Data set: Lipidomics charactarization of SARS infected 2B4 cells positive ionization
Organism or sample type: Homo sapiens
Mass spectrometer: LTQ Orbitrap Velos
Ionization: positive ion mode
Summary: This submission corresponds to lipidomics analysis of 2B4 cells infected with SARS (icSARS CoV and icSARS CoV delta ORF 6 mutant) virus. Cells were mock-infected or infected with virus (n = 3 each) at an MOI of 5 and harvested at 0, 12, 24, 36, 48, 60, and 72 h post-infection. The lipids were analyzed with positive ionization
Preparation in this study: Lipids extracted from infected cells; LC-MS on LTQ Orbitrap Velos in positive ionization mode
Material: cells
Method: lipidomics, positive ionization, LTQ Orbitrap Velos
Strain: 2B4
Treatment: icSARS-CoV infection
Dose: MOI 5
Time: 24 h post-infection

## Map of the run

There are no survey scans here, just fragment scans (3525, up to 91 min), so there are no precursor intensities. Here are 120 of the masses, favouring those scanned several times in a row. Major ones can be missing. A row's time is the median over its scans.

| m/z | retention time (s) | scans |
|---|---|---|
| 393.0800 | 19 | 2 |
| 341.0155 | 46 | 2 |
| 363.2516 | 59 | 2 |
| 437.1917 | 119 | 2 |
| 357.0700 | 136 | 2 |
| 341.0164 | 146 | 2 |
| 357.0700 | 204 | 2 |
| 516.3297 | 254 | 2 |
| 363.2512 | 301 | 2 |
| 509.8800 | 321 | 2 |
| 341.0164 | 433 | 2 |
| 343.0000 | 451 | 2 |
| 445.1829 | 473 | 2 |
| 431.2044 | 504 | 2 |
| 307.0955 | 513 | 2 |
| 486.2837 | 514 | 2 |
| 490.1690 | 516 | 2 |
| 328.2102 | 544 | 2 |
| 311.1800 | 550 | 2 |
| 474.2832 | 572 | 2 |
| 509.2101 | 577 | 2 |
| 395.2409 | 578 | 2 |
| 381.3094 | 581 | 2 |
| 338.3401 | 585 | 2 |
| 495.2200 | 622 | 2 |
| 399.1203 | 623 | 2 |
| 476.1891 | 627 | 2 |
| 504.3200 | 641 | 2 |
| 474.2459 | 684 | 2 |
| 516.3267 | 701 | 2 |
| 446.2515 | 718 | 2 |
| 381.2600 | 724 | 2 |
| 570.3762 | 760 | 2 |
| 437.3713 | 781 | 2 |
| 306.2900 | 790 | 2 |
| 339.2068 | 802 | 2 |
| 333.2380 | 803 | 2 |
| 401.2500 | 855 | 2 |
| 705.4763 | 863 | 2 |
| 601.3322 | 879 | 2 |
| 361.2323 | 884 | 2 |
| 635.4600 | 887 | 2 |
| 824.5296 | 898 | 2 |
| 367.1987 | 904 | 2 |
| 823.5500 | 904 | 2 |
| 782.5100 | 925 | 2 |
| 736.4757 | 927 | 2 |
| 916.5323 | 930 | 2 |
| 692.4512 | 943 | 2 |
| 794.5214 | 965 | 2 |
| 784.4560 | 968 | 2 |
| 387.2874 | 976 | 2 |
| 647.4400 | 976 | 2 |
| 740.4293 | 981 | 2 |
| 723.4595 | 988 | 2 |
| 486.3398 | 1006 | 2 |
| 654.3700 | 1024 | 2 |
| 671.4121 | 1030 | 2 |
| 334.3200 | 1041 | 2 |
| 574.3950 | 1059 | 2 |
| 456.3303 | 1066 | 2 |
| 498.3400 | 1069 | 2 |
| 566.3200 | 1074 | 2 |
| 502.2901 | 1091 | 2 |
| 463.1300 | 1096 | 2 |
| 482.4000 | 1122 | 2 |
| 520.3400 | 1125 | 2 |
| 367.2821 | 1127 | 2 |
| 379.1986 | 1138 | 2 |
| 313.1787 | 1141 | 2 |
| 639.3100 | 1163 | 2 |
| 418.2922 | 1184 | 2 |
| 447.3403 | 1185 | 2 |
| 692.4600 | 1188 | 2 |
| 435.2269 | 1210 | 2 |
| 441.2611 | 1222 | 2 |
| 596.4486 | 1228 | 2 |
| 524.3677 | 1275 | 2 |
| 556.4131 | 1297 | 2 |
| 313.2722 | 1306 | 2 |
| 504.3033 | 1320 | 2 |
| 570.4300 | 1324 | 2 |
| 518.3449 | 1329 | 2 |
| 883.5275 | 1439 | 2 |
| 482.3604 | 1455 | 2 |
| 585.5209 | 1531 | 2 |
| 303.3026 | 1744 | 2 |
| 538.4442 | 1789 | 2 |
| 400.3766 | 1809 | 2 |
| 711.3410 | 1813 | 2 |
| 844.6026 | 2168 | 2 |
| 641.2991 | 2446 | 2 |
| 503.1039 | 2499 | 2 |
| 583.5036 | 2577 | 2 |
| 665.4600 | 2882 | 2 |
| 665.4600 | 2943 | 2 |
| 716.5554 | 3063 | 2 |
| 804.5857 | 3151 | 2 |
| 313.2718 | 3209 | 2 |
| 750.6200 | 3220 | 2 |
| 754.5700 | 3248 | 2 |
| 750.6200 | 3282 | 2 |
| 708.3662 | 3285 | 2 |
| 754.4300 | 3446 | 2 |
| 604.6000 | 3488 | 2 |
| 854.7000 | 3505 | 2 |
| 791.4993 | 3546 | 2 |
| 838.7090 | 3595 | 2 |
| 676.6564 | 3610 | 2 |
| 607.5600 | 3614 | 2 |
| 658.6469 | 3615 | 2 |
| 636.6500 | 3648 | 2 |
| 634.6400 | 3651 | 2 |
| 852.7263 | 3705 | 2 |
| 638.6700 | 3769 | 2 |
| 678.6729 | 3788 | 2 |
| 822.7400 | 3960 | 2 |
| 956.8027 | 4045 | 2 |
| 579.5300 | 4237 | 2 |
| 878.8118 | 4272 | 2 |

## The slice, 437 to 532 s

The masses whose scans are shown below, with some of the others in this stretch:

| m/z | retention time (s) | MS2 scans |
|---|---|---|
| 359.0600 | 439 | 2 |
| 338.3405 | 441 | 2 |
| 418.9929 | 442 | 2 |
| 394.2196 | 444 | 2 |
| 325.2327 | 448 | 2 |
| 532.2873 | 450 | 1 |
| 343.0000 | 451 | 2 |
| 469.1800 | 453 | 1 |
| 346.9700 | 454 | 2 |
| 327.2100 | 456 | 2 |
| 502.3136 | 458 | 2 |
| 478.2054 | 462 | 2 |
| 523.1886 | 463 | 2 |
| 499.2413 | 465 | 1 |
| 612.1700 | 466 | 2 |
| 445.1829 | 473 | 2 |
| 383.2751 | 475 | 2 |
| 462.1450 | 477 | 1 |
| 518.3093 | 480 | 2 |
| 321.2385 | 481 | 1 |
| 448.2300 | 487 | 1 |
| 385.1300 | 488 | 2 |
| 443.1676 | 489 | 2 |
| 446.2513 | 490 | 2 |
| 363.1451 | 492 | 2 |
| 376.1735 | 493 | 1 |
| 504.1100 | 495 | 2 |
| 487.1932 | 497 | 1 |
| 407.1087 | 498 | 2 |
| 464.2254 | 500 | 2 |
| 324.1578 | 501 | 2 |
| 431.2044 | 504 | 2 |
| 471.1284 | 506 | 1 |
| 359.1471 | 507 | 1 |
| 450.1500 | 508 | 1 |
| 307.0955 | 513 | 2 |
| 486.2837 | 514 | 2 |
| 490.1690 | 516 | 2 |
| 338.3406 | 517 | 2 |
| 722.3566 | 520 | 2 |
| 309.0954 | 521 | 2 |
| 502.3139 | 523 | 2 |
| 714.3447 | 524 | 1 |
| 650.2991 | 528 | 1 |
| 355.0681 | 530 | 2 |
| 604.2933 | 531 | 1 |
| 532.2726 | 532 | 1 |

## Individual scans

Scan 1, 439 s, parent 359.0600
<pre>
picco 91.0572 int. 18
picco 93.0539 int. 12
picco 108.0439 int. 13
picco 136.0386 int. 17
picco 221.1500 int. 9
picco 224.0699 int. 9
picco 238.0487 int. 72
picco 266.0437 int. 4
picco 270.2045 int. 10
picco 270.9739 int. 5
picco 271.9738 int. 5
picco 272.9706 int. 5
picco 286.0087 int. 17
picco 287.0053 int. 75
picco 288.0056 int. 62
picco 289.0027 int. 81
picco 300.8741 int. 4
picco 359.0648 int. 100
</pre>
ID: By mass alone: 108.0439 C6H6NO+, 93.0539 C3H9O3+.

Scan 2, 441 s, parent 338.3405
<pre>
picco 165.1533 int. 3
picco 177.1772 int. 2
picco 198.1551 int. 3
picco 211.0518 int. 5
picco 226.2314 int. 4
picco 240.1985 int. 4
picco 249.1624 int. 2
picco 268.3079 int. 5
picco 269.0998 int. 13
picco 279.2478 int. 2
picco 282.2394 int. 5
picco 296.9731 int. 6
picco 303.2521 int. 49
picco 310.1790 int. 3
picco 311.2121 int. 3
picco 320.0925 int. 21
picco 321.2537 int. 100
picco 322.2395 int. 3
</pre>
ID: Ion formula C22H44NO+; adduct and structure open. This scan alone may not settle the call. Some main peaks are unassigned, so the spectrum may be mixed.

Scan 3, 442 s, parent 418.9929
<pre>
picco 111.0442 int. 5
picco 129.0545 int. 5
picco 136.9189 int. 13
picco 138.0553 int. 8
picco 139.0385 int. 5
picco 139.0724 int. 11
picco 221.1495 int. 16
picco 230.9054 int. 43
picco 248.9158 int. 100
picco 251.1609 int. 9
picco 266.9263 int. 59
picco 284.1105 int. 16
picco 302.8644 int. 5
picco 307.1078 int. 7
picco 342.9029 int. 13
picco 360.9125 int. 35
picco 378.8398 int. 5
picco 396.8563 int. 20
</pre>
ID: Likely inorganic or metal-containing ion. (p = 0.80)

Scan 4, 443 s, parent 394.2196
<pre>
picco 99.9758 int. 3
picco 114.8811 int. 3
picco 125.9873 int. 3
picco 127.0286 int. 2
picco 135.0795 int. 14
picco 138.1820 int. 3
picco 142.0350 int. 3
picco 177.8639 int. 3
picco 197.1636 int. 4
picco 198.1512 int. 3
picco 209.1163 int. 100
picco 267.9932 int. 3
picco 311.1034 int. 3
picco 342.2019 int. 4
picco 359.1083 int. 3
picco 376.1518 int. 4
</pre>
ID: Tentatively Bisphenol A bis(2,3-dihydroxypropyl) ether, CC(C)(c1ccc(OCC(O)CO)cc1)c1ccc(OCC(O)CO)cc1 (C21H28O6, [M+NH4]+). This scan alone may not settle the call. (p = 0.69).
Structure candidates for C21H28O6 [M+NH4]+, most likely first:
  Bisphenol A bis(2,3-dihydroxypropyl) ether, CC(C)(c1ccc(OCC(O)CO)cc1)c1ccc(OCC(O)CO)cc1: 0.69
  something else: 0.31
Peaks:
  209.1163 C12H17O3+
  135.0795 C9H11O+

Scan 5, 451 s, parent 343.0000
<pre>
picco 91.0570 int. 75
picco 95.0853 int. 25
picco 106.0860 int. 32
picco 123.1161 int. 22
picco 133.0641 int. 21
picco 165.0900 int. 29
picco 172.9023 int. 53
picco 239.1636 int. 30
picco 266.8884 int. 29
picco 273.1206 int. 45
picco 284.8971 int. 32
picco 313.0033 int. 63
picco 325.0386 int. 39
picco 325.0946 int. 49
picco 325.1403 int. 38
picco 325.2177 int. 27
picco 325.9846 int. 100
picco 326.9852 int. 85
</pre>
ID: By mass alone: 123.1161 C9H15+, 106.0860 C4H12NO2+, 95.0853 C7H11+.

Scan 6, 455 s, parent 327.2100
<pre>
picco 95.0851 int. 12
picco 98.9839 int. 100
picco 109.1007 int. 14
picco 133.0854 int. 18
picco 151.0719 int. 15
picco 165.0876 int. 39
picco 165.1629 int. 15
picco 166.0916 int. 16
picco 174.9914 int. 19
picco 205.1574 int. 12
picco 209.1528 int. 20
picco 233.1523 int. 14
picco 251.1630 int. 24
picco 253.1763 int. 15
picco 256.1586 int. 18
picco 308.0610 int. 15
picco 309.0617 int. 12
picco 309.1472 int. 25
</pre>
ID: By mass alone: 165.1629 C12H21+, 109.1007 C8H13+, 95.0851 C7H11+.

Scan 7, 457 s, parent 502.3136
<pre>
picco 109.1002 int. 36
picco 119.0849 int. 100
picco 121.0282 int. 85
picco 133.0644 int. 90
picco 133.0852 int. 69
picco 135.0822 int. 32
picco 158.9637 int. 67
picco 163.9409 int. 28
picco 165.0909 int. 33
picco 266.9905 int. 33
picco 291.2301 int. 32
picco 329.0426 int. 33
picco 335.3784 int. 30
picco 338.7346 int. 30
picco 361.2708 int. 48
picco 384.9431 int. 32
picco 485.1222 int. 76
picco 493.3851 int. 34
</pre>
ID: Tentative composition C29H44NO6+.

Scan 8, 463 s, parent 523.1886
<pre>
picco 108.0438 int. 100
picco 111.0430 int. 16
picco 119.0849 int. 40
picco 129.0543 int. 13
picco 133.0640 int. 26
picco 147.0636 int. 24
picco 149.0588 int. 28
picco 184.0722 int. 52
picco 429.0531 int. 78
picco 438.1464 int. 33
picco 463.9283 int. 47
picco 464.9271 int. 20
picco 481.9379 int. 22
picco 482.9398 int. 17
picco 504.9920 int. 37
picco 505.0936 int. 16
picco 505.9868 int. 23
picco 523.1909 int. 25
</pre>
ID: By mass alone: 129.0543 C6H9O3+, 119.0849 C9H11+, 108.0438 C6H6NO+.

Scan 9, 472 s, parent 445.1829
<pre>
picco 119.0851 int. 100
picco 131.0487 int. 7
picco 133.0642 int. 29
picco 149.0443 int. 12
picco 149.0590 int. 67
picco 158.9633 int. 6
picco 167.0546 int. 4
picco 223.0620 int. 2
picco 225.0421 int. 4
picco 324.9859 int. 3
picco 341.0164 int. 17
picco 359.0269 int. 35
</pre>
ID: Ion C24H29O8+, likely [M+H]+ of C24H28O8; structure open. (p = 0.89).
Peaks:
  149.0590 C9H9O2+
  149.0443 C5H9O5+
  133.0642 C9H9O+
  131.0487 C9H7O+
  119.0851 C9H11+

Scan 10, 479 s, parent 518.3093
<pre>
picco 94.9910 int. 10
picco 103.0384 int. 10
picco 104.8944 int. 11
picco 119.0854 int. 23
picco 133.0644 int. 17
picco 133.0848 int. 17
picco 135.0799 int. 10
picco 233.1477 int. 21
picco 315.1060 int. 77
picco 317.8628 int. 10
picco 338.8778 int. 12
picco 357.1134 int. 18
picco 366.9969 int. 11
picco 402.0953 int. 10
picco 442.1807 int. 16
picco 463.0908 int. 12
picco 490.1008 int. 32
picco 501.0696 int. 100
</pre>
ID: By mass alone: 135.0799 C9H11O+, 119.0854 C9H11+, 103.0384 C4H7O3+.

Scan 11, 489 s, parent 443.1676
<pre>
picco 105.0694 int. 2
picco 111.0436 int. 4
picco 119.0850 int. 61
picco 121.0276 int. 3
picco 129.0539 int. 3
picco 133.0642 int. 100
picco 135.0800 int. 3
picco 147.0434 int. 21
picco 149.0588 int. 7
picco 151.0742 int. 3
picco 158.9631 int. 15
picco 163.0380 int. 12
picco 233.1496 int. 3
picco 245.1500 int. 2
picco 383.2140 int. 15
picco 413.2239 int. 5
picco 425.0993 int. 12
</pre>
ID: Candidate ion formulas, none certain: C24H27O8+ 0.64. Top candidate: [M+H]+ of C24H26O8. If C24H27O8+: fragment formulas: 163.0380 C9H7O3+, 149.0588 C9H9O2+, 147.0434 C9H7O2+, 133.0642 C9H9O+, 119.0850 C9H11+, 111.0436 C6H7O2+.

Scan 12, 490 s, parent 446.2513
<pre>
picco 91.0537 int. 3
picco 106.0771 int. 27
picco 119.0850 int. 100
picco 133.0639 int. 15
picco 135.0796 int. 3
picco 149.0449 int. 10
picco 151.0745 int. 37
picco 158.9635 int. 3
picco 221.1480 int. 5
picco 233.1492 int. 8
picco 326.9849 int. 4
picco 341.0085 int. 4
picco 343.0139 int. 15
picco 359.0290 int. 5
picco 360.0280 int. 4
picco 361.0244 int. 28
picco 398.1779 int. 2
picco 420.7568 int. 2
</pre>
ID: By mass alone: 149.0449 C6H5N4O+, 119.0850 C9H11+.

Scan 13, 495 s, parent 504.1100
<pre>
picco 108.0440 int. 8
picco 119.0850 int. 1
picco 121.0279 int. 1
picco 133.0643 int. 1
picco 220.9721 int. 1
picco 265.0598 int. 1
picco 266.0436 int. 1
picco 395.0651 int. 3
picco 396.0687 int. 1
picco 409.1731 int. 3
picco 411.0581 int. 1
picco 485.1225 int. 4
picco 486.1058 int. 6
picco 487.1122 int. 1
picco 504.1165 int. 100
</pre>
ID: By mass alone: 119.0850 C9H11+, 108.0440 C6H6NO+.

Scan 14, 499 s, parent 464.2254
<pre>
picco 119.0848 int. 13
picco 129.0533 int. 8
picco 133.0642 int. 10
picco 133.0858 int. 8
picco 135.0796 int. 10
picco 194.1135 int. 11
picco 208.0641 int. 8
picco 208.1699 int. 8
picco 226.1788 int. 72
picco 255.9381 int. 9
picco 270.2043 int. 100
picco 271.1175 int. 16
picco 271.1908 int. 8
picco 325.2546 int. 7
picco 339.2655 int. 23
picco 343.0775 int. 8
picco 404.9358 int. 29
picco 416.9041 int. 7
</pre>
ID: Tentative composition C24H34NO8+. This scan alone may not settle the call. (p = 0.71).
Peaks:
  271.1175 C13H19O6+
  270.2043 C15H28NO3+
  226.1788 C13H24NO2+
  135.0796 C9H11O+
  133.0858 C6H13O3+
  133.0642 C9H9O+
  129.0533 C6H9O3+
  119.0848 C9H11+

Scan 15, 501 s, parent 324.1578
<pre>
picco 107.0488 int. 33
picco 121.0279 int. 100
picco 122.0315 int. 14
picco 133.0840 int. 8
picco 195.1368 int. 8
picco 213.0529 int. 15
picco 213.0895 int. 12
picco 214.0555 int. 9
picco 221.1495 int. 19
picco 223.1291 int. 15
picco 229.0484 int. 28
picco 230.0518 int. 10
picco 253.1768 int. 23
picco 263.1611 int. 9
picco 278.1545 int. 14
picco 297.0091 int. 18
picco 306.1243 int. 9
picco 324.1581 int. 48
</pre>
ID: Tentative composition C20H22NO3+. This scan alone may not settle the call. (p = 0.89).
Peaks:
  324.1581 C20H22NO3+ precursor
  213.0895 C14H13O2+
  213.0529 C13H9O3+
  121.0279 C7H5O2+
  107.0488 C7H7O+

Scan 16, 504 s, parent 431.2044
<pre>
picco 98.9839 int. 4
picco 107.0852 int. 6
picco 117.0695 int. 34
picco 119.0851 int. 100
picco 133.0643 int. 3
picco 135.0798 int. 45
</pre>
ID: Tentative composition C24H31O7+. (p = 0.63).
Peaks:
  135.0798 C9H11O+
  119.0851 C9H11+
  117.0695 C9H9+
  107.0852 C8H11+

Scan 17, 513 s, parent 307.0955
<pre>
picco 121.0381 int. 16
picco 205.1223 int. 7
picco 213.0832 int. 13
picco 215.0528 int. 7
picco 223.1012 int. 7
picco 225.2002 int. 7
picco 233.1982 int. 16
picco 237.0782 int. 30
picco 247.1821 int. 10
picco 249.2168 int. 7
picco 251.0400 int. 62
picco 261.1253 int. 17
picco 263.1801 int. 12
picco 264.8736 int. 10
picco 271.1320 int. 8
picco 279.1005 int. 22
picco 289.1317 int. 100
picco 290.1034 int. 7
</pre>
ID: Ion formula C19H15O4+; adduct and structure open. This scan alone may not settle the call. Some main peaks are unassigned, so the spectrum may be mixed.

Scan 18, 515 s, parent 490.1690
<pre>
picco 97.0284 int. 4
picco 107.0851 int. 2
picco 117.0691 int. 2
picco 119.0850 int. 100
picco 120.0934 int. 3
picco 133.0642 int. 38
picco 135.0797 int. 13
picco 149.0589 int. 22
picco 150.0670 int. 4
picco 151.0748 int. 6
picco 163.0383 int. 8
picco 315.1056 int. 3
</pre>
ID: Candidate ion formulas, none certain: C24H28NO10+ 0.72. If C24H28NO10+: fragments: 163.0383 C9H7O3+, 151.0748 C9H11O2+, 149.0589 C9H9O2+, 135.0797 C9H11O+, 133.0642 C9H9O+, 119.0850 C9H11+, 97.0284 C5H5O2+.

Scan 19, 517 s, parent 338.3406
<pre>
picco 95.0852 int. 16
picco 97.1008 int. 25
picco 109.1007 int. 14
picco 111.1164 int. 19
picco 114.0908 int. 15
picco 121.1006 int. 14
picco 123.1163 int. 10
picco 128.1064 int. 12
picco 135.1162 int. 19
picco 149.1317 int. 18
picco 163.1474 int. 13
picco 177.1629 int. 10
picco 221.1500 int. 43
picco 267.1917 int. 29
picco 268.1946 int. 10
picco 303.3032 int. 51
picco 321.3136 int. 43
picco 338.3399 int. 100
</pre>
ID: Tentatively the lipid FA 22:1 amide (C22H43NO, [M+H]+). (p = 0.53).
Peaks:
  338.3399 C22H44NO+ precursor
  321.3136 C22H41O+ (NH3 lost)
  303.3032 C22H39+ (H2O + NH3 lost)
  177.1629 C13H21+
  163.1474 C12H19+
  149.1317 C11H17+
  135.1162 C10H15+
  128.1064 C7H14NO+
  123.1163 C9H15+
  121.1006 C9H13+
  114.0908 C6H12NO+
  111.1164 C8H15+
  109.1007 C8H13+
  97.1008 C7H13+
  95.0852 C7H11+

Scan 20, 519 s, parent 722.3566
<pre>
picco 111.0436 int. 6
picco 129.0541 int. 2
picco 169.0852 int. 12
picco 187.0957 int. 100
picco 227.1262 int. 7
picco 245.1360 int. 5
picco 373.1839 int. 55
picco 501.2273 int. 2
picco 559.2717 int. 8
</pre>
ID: Ion C33H56NO16+, likely [M+NH4]+ of C33H52O16; structure open. (p = 0.83). Class: Carboxylic acids and derivatives.
Peaks:
  559.2717 C27H43O12+
  373.1839 C18H29O8+
  227.1262 C12H19O4+
  187.0957 C9H15O4+
  169.0852 C9H13O3+
  111.0436 C6H7O2+

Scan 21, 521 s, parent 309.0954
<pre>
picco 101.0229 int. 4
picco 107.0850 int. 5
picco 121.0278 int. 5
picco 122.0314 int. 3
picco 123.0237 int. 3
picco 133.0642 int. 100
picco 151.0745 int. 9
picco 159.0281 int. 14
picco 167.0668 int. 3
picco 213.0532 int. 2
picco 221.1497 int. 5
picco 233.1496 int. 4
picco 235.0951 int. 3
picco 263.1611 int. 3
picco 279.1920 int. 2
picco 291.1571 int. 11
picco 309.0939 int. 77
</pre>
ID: Ion C15H17O7+, likely [M+H]+ of C15H16O7; structure open. (p = 0.79).
Peaks:
  309.0939 C15H17O7+ precursor
  159.0281 C6H7O5+
  151.0745 C9H11O2+
  133.0642 C9H9O+
  121.0278 C7H5O2+
  107.0850 C8H11+
  101.0229 C4H5O3+

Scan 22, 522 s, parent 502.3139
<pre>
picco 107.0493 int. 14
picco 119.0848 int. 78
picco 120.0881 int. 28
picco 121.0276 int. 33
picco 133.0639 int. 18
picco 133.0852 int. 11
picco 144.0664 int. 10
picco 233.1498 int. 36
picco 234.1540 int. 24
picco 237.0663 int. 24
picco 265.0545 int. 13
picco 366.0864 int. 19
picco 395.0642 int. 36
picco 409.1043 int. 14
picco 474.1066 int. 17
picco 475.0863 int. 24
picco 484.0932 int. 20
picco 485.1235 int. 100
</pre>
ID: By mass alone: 133.0852 C6H13O3+, 119.0848 C9H11+, 107.0493 C7H7O+.

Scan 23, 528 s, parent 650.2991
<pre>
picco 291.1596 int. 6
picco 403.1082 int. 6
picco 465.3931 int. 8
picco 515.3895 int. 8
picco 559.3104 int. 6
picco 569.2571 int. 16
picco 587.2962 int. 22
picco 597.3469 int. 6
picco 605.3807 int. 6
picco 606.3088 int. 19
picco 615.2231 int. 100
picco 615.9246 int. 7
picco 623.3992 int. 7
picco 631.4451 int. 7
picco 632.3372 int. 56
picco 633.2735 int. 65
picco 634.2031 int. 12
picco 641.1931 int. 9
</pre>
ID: Neutral losses: NH3 to 633.2735, CO2 to 606.3088.

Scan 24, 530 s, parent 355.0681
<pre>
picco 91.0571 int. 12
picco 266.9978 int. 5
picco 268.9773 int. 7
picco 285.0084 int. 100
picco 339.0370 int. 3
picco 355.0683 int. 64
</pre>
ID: Likely siloxane background ion. (p = 0.95)

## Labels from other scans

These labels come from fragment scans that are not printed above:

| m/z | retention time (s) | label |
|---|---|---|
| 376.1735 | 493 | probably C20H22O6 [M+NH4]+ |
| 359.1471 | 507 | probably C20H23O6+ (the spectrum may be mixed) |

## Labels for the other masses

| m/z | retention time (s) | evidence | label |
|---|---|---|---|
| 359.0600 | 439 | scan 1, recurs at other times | no label (perhaps background, or a peak's tail) |
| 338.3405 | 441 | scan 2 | probably C22H44NO+ (the spectrum may be mixed) |
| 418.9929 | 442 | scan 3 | probably an inorganic or metal-containing ion |
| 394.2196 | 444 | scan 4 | tentatively Bisphenol A bis(2,3-dihydroxypropyl) ether, C21H28O6 [M+NH4]+, usually a lab contaminant |
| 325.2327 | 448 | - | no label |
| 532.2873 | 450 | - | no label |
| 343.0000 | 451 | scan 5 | no label |
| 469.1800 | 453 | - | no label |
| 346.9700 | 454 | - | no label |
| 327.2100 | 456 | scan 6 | no label |
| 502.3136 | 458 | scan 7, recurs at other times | tentatively C29H44NO6+ (perhaps background, or a peak's tail) |
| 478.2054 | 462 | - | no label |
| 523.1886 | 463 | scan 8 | no label |
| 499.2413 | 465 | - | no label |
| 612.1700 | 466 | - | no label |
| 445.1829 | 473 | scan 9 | probably C24H28O8 [M+H]+ |
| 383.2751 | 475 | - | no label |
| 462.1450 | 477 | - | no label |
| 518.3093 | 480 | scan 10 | no label |
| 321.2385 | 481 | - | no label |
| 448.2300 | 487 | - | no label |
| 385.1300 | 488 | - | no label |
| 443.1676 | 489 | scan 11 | no label |
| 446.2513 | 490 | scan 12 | no label |
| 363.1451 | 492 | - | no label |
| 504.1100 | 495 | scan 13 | no label |
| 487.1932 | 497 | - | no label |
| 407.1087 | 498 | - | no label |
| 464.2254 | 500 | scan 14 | tentatively C24H34NO8+ |
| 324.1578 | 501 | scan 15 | tentatively C20H22NO3+ |
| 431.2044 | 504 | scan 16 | tentatively C24H31O7+ |
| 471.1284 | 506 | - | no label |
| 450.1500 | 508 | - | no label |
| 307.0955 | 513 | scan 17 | probably C19H15O4+ (the spectrum may be mixed) |
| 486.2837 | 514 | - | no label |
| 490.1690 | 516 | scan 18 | no label |
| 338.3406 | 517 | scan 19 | tentatively FA 22:1 amide, C22H43NO [M+H]+, usually a lab contaminant |
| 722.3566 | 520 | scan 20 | probably C33H52O16 [M+NH4]+ |
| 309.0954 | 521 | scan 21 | probably C15H16O7 [M+H]+ |
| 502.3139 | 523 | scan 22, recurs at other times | no label (perhaps background, or a peak's tail) |
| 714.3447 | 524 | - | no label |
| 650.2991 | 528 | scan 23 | no label |
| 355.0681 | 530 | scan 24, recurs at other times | probably a siloxane background ion (perhaps background, or a peak's tail) |
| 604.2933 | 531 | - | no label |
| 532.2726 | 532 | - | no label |